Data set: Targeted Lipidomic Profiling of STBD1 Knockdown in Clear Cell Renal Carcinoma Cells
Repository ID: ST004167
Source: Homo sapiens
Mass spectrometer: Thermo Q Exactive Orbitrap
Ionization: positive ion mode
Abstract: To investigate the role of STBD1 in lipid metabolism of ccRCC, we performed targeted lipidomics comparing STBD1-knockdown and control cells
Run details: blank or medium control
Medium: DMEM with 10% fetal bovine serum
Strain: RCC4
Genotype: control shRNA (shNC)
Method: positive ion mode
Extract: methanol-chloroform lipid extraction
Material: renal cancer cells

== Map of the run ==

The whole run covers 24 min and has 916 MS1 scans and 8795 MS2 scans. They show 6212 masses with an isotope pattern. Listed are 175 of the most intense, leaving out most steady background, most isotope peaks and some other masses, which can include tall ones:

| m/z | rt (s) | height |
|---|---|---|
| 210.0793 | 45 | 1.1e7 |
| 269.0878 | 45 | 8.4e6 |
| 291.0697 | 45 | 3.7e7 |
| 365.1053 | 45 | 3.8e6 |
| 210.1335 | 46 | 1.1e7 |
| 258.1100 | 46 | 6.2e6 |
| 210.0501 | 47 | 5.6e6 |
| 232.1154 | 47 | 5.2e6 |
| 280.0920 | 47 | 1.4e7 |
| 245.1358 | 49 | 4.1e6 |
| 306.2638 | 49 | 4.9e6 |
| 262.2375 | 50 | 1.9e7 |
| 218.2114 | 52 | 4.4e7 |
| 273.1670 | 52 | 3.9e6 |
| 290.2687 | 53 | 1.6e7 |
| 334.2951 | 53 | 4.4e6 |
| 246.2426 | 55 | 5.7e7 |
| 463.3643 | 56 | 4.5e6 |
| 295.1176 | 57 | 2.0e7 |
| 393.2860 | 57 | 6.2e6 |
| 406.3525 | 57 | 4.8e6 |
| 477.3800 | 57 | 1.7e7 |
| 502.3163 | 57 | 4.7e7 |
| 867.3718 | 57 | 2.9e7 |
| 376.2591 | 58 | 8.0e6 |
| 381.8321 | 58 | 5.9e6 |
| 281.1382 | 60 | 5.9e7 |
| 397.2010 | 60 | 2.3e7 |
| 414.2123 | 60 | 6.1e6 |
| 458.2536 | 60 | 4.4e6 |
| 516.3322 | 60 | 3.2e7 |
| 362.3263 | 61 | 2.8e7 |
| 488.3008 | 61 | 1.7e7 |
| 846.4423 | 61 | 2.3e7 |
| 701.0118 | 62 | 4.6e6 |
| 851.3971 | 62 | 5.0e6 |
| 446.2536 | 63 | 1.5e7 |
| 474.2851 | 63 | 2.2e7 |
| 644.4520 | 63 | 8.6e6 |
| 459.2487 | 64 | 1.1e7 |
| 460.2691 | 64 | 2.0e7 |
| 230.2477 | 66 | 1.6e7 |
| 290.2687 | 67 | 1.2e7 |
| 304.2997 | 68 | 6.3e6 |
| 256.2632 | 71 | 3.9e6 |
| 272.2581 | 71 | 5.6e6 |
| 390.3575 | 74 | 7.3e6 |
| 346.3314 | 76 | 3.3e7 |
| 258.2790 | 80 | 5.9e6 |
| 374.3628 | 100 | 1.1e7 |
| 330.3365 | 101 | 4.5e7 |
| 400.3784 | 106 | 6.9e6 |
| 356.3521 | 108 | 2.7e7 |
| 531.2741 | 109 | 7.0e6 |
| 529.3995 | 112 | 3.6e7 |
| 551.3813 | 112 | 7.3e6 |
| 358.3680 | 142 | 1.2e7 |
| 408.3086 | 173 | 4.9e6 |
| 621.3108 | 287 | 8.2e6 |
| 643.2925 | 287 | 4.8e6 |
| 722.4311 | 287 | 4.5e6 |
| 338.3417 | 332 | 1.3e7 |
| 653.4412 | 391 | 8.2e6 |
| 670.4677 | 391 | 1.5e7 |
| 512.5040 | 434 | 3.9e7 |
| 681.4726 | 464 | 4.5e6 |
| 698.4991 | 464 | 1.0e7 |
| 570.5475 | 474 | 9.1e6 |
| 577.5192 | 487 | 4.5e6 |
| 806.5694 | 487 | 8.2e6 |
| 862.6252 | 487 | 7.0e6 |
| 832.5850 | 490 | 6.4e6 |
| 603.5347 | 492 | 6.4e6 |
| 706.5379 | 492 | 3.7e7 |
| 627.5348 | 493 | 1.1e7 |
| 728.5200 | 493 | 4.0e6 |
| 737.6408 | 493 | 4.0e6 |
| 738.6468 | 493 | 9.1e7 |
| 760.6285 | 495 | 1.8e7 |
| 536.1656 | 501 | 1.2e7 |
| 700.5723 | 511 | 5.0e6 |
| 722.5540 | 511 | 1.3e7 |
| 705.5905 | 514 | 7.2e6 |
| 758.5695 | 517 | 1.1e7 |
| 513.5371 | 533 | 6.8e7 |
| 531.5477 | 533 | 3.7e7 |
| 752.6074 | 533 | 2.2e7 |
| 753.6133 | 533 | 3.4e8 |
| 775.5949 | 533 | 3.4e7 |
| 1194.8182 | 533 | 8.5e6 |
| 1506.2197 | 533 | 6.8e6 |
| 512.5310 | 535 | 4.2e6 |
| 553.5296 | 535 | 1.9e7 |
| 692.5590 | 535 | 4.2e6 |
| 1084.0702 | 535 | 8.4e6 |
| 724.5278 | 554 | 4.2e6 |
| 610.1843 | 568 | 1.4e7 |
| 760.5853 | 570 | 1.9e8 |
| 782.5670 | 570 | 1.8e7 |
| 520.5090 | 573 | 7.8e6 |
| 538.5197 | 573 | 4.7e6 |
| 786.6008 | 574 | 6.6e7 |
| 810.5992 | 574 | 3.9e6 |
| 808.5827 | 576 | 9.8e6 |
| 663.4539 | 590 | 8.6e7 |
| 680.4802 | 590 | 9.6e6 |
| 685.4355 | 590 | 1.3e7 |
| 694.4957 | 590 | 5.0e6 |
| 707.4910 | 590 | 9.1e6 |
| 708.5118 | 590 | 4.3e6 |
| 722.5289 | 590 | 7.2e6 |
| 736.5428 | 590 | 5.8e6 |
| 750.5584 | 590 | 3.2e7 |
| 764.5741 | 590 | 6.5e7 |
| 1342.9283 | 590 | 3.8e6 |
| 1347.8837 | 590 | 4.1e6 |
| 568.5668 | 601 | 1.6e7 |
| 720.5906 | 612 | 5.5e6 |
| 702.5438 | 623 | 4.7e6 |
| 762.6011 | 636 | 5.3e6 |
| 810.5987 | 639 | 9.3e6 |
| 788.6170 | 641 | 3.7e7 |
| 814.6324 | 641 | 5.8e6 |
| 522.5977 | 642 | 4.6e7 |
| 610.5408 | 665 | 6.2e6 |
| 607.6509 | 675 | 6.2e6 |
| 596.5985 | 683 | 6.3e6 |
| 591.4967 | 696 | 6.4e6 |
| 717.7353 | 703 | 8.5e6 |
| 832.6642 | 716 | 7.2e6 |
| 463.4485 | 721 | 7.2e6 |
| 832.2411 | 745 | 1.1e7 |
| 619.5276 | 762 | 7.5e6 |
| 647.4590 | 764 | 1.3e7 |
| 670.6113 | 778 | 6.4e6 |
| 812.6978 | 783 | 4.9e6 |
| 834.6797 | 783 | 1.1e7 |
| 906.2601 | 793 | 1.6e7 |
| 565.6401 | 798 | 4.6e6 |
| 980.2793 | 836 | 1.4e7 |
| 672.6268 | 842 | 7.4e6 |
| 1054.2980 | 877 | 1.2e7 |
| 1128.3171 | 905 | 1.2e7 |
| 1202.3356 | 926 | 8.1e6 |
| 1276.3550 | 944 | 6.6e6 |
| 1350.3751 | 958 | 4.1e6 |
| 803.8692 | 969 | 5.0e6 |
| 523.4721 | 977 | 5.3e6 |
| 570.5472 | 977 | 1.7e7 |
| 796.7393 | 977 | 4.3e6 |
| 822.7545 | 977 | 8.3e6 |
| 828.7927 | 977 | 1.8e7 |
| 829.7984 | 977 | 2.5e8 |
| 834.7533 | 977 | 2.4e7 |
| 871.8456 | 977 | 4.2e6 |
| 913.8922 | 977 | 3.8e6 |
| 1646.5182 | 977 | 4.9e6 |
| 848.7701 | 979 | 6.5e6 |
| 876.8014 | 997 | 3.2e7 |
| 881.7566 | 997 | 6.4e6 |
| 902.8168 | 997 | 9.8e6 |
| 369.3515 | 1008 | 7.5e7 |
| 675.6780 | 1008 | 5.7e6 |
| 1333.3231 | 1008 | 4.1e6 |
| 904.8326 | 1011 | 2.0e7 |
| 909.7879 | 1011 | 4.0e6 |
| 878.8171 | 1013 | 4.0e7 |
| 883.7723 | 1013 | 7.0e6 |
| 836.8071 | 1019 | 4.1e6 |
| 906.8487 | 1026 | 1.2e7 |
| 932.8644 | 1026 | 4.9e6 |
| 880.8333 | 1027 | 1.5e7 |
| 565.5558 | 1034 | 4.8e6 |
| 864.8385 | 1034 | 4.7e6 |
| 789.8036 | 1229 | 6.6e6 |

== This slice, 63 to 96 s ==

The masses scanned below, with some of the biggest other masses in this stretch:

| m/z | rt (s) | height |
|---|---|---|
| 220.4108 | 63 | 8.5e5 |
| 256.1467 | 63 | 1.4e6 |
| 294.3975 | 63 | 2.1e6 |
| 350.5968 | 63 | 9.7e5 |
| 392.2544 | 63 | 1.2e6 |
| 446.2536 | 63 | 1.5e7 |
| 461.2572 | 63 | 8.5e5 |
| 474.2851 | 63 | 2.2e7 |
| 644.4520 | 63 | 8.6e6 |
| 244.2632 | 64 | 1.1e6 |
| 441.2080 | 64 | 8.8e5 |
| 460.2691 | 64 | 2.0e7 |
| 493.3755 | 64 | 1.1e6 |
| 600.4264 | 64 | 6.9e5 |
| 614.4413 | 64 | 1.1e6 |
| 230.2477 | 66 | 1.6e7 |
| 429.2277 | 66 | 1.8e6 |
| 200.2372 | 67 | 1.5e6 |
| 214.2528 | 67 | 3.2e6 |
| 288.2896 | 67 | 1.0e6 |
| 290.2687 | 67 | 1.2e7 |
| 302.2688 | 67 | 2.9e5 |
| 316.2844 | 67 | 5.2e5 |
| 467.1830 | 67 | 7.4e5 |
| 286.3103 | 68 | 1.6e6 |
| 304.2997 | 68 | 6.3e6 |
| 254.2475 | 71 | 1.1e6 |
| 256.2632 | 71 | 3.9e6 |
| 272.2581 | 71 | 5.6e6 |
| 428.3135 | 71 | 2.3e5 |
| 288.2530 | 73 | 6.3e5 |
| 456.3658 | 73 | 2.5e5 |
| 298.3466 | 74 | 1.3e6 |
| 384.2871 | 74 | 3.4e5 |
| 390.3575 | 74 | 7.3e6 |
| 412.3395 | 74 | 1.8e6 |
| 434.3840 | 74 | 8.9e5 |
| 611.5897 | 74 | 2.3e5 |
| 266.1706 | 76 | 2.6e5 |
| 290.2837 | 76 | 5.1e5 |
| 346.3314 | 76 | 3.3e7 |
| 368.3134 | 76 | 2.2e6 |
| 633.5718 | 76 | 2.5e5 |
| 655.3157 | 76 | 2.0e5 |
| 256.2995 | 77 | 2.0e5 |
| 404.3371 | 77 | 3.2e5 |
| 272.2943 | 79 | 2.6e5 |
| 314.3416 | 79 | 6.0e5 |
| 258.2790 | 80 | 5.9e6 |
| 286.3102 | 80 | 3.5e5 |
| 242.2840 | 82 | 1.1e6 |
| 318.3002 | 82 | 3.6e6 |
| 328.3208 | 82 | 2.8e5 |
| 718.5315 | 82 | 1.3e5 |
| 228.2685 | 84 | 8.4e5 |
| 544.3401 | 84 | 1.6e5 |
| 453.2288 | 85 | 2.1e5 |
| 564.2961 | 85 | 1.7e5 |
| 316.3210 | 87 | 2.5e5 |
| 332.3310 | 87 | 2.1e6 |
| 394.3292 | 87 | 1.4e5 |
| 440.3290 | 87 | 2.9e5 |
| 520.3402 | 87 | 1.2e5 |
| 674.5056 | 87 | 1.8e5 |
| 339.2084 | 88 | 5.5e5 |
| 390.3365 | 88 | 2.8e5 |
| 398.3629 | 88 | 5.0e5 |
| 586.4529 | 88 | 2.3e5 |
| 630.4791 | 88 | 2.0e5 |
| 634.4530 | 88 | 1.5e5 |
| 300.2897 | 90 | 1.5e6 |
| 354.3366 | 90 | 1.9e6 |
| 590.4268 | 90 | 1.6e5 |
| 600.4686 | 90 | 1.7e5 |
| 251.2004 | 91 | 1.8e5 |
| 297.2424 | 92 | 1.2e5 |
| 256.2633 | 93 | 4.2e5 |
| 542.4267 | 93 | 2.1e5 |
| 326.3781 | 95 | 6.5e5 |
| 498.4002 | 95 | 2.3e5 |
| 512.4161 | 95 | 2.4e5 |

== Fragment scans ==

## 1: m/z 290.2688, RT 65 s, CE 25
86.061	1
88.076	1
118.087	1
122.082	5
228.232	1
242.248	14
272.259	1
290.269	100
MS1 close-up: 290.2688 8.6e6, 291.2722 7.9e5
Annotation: Likely formula C16H35NO3 ([M+H]+, ion C16H36NO3+).

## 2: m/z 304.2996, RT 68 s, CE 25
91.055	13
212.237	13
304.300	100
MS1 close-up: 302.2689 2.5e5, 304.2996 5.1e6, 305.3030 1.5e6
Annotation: Benzododecinium, CCCCCCCCCCCC[N+](C)(C)Cc1ccccc1 or a close isomer (C21H38N, [M]+). Confidence 0.97. Class: Benzene and substituted derivatives.

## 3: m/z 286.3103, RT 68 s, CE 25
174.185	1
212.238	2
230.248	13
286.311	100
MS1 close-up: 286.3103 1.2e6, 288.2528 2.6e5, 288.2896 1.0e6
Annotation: Neutral losses: C4H8 to 230.248. Assigned product ions: 230.248 C14H32NO+, 212.238 C14H30N+. Likely formula C18H39NO ([M+H]+, ion C18H40NO+). Confidence 0.76.

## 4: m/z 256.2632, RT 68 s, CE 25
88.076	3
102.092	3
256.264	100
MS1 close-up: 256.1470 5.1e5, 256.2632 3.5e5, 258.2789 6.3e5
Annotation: Likely formula C16H33NO ([M+H]+, ion C16H34NO+). Confidence 0.89. The spectrum may be mixed.

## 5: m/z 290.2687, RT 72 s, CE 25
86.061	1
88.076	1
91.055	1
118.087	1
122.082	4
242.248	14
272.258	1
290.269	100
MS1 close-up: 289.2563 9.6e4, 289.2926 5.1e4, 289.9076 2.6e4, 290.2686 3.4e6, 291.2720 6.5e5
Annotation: Likely formula C16H35NO3 ([M+H]+, ion C16H36NO3+).

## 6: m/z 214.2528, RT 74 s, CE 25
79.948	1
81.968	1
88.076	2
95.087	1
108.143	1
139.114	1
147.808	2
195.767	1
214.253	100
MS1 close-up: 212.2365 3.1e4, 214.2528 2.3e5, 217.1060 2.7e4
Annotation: Ion formula probably C14H32N+.

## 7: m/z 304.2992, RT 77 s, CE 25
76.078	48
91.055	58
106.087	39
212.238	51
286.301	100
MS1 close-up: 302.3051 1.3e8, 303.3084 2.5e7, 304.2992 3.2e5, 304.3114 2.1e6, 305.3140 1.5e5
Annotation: Composition C21H38N+; not identified further. This scan alone may not settle the call. The spectrum may be mixed.

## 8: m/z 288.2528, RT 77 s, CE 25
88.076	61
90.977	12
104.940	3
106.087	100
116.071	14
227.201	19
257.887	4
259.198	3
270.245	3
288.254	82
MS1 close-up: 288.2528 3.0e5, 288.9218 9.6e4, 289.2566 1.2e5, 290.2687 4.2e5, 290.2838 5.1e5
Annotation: By mass alone: 116.071 C5H10NO2+, 106.087 C4H12NO2+, 88.076 C4H10NO+. No formula scored well. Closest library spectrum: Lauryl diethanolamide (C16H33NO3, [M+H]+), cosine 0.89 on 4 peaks; too weak to name it.

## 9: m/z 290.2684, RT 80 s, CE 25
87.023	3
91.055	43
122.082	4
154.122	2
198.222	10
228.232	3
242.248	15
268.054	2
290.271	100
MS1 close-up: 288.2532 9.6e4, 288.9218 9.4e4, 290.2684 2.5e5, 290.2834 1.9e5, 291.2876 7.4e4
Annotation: Ion formula probably C16H36NO3+. This scan alone may not settle the call. Confidence 0.88.

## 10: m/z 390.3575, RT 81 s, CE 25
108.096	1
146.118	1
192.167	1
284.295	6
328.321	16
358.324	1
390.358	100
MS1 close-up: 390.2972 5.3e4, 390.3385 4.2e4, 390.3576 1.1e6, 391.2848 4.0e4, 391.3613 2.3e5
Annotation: Ion formula probably C22H48NO4+.

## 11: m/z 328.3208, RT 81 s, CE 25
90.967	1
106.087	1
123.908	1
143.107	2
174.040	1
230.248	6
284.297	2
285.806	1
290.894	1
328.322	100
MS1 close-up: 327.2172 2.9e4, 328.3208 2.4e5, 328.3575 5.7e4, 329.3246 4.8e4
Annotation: Fragment formulas: 284.297 C18H38NO+, 230.248 C14H32NO+. Composition C20H42NO2+; not identified further. Confidence 0.99.

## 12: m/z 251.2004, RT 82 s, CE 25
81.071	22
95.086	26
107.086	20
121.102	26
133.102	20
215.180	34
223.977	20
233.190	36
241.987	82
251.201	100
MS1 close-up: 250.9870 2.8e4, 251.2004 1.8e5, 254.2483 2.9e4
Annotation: Neutral losses: H2O to 233.190, 2 H2O to 215.180. Composition C16H27O2+; not identified further. Confidence 0.91.

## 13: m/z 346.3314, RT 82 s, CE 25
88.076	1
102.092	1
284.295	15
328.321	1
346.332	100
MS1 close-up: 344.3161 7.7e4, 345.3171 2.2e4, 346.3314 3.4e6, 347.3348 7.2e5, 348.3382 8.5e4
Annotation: Composition C20H44NO3+; not identified further.

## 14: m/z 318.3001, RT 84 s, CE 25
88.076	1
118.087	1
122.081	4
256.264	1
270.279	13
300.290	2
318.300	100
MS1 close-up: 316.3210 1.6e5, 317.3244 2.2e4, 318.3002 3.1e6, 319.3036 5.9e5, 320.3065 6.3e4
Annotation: Neutral losses: H2O to 300.290. Assigned ions: 122.081 C4H12NO3+, 118.087 C5H12NO2+. Composition C18H40NO3+; not identified further.

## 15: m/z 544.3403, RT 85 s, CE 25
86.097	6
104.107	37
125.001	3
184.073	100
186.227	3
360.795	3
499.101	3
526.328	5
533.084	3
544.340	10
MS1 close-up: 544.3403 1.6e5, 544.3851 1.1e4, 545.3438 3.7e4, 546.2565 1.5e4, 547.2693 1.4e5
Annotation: Assigned ions: 184.073 C5H15NO4P+, 104.107 C5H14NO+, 86.097 C5H12N+. lysophosphatidylcholine; LPC 20:4; C28H50NO7P; [M+H]+.

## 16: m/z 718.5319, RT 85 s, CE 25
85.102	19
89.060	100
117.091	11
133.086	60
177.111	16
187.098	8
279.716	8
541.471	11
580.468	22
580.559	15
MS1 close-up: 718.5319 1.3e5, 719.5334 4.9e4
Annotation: Assigned ions: 187.098 C9H15O4+, 133.086 C6H13O3+, 117.091 C6H13O2+, 89.060 C4H9O2+, 85.102 C6H13+. Tentatively CCCCCCCCCCCOCCOCCOCCOCCOCCOCCOCCOCCOCCOCCOCCOCCO or a related isomer (C35H72O13, [M+NH4]+). Confidence 0.63. Class: Organooxygen compounds.

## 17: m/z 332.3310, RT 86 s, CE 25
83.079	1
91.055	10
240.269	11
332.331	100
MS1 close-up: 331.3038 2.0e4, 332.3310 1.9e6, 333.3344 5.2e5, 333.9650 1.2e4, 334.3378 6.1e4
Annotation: Benzyl-dimethyl-tetradecylammonium, CCCCCCCCCCCCCC[N+](C)(C)Cc1ccccc1 or a close isomer (C23H42N, [M]+).

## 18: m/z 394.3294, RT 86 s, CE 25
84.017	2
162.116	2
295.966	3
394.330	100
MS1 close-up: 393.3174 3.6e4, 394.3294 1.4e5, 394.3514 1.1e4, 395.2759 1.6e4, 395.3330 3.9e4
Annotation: Ion formula probably C22H45NNaO3+. This ion alone may not settle the call.

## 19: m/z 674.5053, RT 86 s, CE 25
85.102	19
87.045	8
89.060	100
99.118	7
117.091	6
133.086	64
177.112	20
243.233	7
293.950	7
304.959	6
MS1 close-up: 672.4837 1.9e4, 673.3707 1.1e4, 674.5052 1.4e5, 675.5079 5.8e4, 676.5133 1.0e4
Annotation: Tentatively CCCCCCCCCCCOCCOCCOCCOCCOCCOCCOCCOCCOCCOCCOCCO or a related isomer (C33H68O12, [M+NH4]+). Confidence 0.60. Class: Organooxygen compounds.

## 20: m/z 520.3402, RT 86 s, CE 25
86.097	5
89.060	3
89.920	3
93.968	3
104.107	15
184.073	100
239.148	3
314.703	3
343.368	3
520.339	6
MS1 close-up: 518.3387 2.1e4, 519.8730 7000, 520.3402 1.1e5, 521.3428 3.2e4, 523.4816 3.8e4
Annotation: [M+H]+ of LPC 18:2, C26H50NO7P (rule-based lipid annotation). Double-bond position and branching are not determined.

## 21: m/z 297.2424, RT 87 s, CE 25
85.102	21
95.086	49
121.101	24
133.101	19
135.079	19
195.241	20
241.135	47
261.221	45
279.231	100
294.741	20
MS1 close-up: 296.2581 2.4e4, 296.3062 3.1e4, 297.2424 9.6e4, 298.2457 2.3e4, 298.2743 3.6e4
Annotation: Fragments: 121.101 C9H13+, 95.086 C7H11+, 85.102 C6H13+. Composition C18H33O3+; not identified further.

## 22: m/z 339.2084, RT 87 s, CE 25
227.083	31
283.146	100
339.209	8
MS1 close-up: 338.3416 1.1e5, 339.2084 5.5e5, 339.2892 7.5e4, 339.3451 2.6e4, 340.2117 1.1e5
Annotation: Neutral losses: C4H8 to 283.146. Assigned product ions: 283.146 C17H19N2O2+, 227.083 C13H11N2O2+. Ion formula probably C21H27N2O2+. Confidence 0.77.

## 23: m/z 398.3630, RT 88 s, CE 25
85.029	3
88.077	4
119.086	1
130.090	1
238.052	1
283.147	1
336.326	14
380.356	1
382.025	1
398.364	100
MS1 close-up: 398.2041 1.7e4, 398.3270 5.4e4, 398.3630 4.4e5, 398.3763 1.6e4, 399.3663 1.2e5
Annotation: Fragments: 380.356 C24H46NO2+, 119.086 C9H11+, 88.077 C4H10NO+, 85.029 C4H5O2+. Ion formula probably C24H48NO3+.

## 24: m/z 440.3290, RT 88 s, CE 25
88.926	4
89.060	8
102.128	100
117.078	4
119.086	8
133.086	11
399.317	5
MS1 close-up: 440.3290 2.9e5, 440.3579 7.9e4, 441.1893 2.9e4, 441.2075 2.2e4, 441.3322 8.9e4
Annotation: By mass alone: 119.086 C9H11+, 102.128 C6H16N+, 89.060 C4H9O2+. Tentative formulas, best first: C25H47NO3P+, score 0.13. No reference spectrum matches.

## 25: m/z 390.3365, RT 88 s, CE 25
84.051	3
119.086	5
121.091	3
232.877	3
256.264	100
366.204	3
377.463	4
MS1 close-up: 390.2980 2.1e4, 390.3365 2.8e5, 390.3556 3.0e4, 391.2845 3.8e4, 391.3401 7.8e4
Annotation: Ion formula probably C25H44NO2+.

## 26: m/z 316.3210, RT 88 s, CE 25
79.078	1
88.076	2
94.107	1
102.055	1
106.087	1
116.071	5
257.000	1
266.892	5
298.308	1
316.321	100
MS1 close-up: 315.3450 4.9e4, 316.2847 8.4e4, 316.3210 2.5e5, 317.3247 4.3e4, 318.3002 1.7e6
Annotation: Ion formula probably C19H42NO2+.

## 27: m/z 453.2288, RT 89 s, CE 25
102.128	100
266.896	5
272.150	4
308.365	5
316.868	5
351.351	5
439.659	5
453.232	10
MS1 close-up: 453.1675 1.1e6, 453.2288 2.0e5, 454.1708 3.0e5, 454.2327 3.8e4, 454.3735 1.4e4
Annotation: By mass alone: 102.128 C6H16N+. Tentative formulas, best first: C28H29N4O2+, score 0.15. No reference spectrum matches. The spectrum may be mixed.

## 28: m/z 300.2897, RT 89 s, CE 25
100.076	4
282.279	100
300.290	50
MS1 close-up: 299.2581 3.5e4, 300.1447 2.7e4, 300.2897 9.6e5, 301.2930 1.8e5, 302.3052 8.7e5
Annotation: Neutral losses: H2O to 282.279. Composition C18H38NO2+; not identified further.

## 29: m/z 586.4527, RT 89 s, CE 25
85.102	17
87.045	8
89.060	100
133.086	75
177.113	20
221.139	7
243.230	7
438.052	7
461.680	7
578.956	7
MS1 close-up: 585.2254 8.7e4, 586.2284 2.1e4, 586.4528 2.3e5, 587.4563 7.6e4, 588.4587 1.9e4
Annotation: Peaks explained: 133.086 C6H13O3+, 89.060 C4H9O2+. Tentatively CCCCCCCCCCCOCCOCCOCCOCCOCCOCCOCCOCCOCCO or a related isomer (C29H60O10, [M+NH4]+). Confidence 0.69. Class: Organooxygen compounds.

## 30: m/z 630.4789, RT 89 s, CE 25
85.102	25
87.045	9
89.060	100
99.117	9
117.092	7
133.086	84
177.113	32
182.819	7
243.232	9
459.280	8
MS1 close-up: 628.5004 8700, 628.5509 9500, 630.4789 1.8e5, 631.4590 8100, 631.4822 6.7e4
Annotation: Tentatively CCCCCCCCCCCOCCOCCOCCOCCOCCOCCOCCOCCOCCOCCO or a related isomer (C31H64O11, [M+NH4]+). Confidence 0.57. Class: Organooxygen compounds.

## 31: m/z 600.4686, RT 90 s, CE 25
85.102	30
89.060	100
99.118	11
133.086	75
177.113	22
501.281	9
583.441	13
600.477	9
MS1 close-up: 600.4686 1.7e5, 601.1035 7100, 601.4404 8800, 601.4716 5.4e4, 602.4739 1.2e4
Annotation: Likely formula C30H62O10 ([M+NH4]+, ion C30H66NO10+). Confidence 0.96. Class: Organooxygen compounds.
Possible structures for C30H62O10 [M+NH4]+ (probability): CCCCCCCCCCOCC(C)OCC(C)OCCOCCOCCOCCOCCOCCOCCO (51%); Polidocanol, CCCCCCCCCCCCOCCOCCOCCOCCOCCOCCOCCOCCOCCO (3%); other (46%)

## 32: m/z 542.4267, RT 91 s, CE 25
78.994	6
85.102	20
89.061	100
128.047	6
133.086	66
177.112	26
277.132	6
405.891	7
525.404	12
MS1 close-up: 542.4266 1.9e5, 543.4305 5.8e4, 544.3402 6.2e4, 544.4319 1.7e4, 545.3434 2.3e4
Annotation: Neutral losses: NH3 to 525.404. Peaks explained: 177.112 C8H17O4+, 133.086 C6H13O3+, 89.061 C4H9O2+. Tentatively CCCCCCCCCCCOCCOCCOCCOCCOCCOCCOCCOCCO or a related isomer (C27H56O9, [M+NH4]+). Confidence 0.57. Class: Organooxygen compounds.

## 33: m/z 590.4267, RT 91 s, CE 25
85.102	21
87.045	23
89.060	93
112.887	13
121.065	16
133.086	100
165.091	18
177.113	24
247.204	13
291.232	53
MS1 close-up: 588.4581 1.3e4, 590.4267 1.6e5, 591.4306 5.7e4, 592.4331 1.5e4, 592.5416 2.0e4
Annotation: Tentatively CCCCCCCCCc1ccc(OCCOCCOCCOCCOCCOCCOCCOCCO)cc1 (C31H56O9, [M+NH4]+). Confidence 0.64. Class: Phenol ethers.
Possible structures for C31H56O9 [M+NH4]+ (probability): CCCCCCCCCc1ccc(OCCOCCOCCOCCOCCOCCOCCOCCO)cc1 (64%); other (36%)

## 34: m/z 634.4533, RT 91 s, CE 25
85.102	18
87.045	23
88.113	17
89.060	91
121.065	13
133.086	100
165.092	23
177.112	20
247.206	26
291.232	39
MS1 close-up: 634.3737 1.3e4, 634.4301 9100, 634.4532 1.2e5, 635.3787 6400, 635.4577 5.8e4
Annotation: Tentatively Nonoxynol-9, CCCCCCCCCc1ccc(OCCOCCOCCOCCOCCOCCOCCOCCOCCO)cc1 (C33H60O10, [M+NH4]+). Confidence 0.61. Class: Phenol ethers.
Possible structures for C33H60O10 [M+NH4]+ (probability): Nonoxynol-9, CCCCCCCCCc1ccc(OCCOCCOCCOCCOCCOCCOCCOCCOCCO)cc1 (61%); CCC(C)CCC(CC)c1ccc(OCCOCCOCCOCCOCCOCCOCCOCCOCCO)cc1 (6%); CCC(C)CC(C)(CC)c1ccc(OCCOCCOCCOCCOCCOCCOCCOCCOCCO)cc1 (5%); CCCCCCCCCc1ccccc1OCCOCCOCCOCCOCCOCCOCCOCCOCCO (3%); other (25%)

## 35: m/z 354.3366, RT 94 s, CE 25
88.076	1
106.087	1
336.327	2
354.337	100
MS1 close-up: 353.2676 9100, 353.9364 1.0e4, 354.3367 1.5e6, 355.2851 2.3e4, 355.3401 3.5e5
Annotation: Neutral losses: H2O to 336.327. Composition C22H44NO2+; not identified further. Confidence 0.99.

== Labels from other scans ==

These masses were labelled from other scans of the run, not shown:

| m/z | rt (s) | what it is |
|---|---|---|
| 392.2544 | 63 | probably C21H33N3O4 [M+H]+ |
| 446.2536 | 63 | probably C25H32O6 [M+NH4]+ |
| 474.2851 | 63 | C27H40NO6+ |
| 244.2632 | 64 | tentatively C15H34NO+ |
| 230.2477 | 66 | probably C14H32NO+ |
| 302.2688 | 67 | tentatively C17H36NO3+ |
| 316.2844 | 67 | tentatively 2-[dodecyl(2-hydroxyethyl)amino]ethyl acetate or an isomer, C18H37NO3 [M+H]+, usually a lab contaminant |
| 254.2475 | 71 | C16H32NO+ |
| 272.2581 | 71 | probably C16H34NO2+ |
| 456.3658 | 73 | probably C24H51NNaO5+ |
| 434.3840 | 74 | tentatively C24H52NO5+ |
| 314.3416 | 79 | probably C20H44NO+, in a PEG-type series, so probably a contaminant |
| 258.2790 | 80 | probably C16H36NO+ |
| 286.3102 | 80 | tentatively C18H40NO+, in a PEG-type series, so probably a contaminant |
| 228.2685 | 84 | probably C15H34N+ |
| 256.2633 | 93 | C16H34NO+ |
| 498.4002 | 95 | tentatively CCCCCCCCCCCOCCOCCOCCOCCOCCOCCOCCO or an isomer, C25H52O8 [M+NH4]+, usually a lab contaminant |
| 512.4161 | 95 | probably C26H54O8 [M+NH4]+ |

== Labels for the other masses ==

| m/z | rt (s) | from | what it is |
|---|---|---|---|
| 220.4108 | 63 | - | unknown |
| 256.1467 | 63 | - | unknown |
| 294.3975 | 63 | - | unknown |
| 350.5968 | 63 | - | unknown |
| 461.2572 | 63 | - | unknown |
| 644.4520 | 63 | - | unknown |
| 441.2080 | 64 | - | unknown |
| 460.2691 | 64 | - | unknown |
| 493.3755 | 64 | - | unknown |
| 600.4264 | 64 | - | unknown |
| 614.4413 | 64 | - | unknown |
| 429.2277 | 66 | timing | probably [M+H]+ of the molecule that gives 446.2536 (C25H32O6) |
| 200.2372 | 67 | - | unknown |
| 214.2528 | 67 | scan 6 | tentatively C14H32N+ |
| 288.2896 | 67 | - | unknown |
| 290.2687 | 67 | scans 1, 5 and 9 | probably C16H35NO3 [M+H]+, in a PEG-type series, so probably a contaminant |
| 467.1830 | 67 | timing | probably [M+K]+ of the molecule that gives 446.2536 (C25H32O6) |
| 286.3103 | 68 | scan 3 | probably C18H39NO [M+H]+, in a PEG-type series, so probably a contaminant |
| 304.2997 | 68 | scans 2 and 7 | Benzododecinium or an isomer, C21H38N [M]+, usually a lab contaminant |
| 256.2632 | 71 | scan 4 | probably C16H33NO [M+H]+ (the spectrum may be mixed) |
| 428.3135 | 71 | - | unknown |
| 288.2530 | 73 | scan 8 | unknown |
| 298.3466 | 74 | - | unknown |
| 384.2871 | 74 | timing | probably [M+K]+ of the molecule that gives 346.3314 (C20H43NO3) |
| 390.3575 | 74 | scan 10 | tentatively C22H48NO4+ |
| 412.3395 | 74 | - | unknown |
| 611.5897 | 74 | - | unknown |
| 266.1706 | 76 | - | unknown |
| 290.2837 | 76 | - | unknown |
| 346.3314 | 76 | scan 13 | probably C20H44NO3+, which with 368.3134 and 384.2871 fits [M+H]+ of C20H43NO3 |
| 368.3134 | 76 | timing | probably [M+Na]+ of the molecule that gives 346.3314 (C20H43NO3) |
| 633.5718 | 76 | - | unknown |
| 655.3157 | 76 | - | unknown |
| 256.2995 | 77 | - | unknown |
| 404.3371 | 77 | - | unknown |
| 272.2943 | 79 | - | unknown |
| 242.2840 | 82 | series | likely a PEG-type polymer or detergent, one of a series 44.026 Da apart in neutral mass |
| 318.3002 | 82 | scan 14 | probably C18H40NO3+ |
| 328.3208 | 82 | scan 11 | C20H42NO2+ |
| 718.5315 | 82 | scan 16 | tentatively CCCCCCCCCCCOCCOCCOCCOCCOCCOCCOCCOCCOCCOCCOCCOCCO or an isomer, C35H72O13 [M+NH4]+, usually a lab contaminant |
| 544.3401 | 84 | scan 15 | LPC 20:4, C28H50NO7P [M+H]+ |
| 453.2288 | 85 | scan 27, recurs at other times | unknown (perhaps background, or a peak's tail) |
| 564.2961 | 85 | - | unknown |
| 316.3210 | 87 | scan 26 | tentatively C19H42NO2+ |
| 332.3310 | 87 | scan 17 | likely Benzyl-dimethyl-tetradecylammonium or an isomer, C23H42N [M]+, usually a lab contaminant |
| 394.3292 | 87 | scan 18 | tentatively C22H45NNaO3+ |
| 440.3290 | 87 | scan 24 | unknown |
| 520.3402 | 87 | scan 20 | LPC 18:2, C26H50NO7P [M+H]+ |
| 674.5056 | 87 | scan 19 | tentatively CCCCCCCCCCCOCCOCCOCCOCCOCCOCCOCCOCCOCCOCCOCCO or an isomer, C33H68O12 [M+NH4]+, usually a lab contaminant |
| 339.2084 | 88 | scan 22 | tentatively C21H27N2O2+ |
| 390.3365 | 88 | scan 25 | tentatively C25H44NO2+ |
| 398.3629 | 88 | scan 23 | tentatively C24H48NO3+ |
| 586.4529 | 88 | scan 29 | tentatively CCCCCCCCCCCOCCOCCOCCOCCOCCOCCOCCOCCOCCO or an isomer, C29H60O10 [M+NH4]+, usually a lab contaminant |
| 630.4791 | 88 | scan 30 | tentatively CCCCCCCCCCCOCCOCCOCCOCCOCCOCCOCCOCCOCCOCCO or an isomer, C31H64O11 [M+NH4]+, usually a lab contaminant |
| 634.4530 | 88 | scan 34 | tentatively Nonoxynol-9, C33H60O10 [M+NH4]+, usually a lab contaminant |
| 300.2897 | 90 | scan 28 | probably C18H38NO2+ |
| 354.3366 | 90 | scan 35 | C22H44NO2+ |
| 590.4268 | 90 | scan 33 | tentatively CCCCCCCCCc1ccc(OCCOCCOCCOCCOCCOCCOCCOCCO)cc1, C31H56O9 [M+NH4]+, usually a lab contaminant |
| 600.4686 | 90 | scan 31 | probably C30H62O10 [M+NH4]+ |
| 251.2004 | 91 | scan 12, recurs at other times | C16H27O2+ (perhaps background, or a peak's tail) |
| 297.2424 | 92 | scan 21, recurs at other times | probably C18H33O3+ (perhaps background, or a peak's tail) |
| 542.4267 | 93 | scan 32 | tentatively CCCCCCCCCCCOCCOCCOCCOCCOCCOCCOCCOCCO or an isomer, C27H56O9 [M+NH4]+, usually a lab contaminant |
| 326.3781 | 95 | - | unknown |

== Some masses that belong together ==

- At 63 s, 3 masses probably come from one molecule, C25H32O6: 446.2536 [M+NH4]+, 429.2277 [M+H]+ and 467.1830 [M+K]+.
- At 76 s, 3 masses probably come from one molecule, C20H43NO3: 346.3314 [M+H]+, 368.3134 [M+Na]+ and 384.2871 [M+K]+.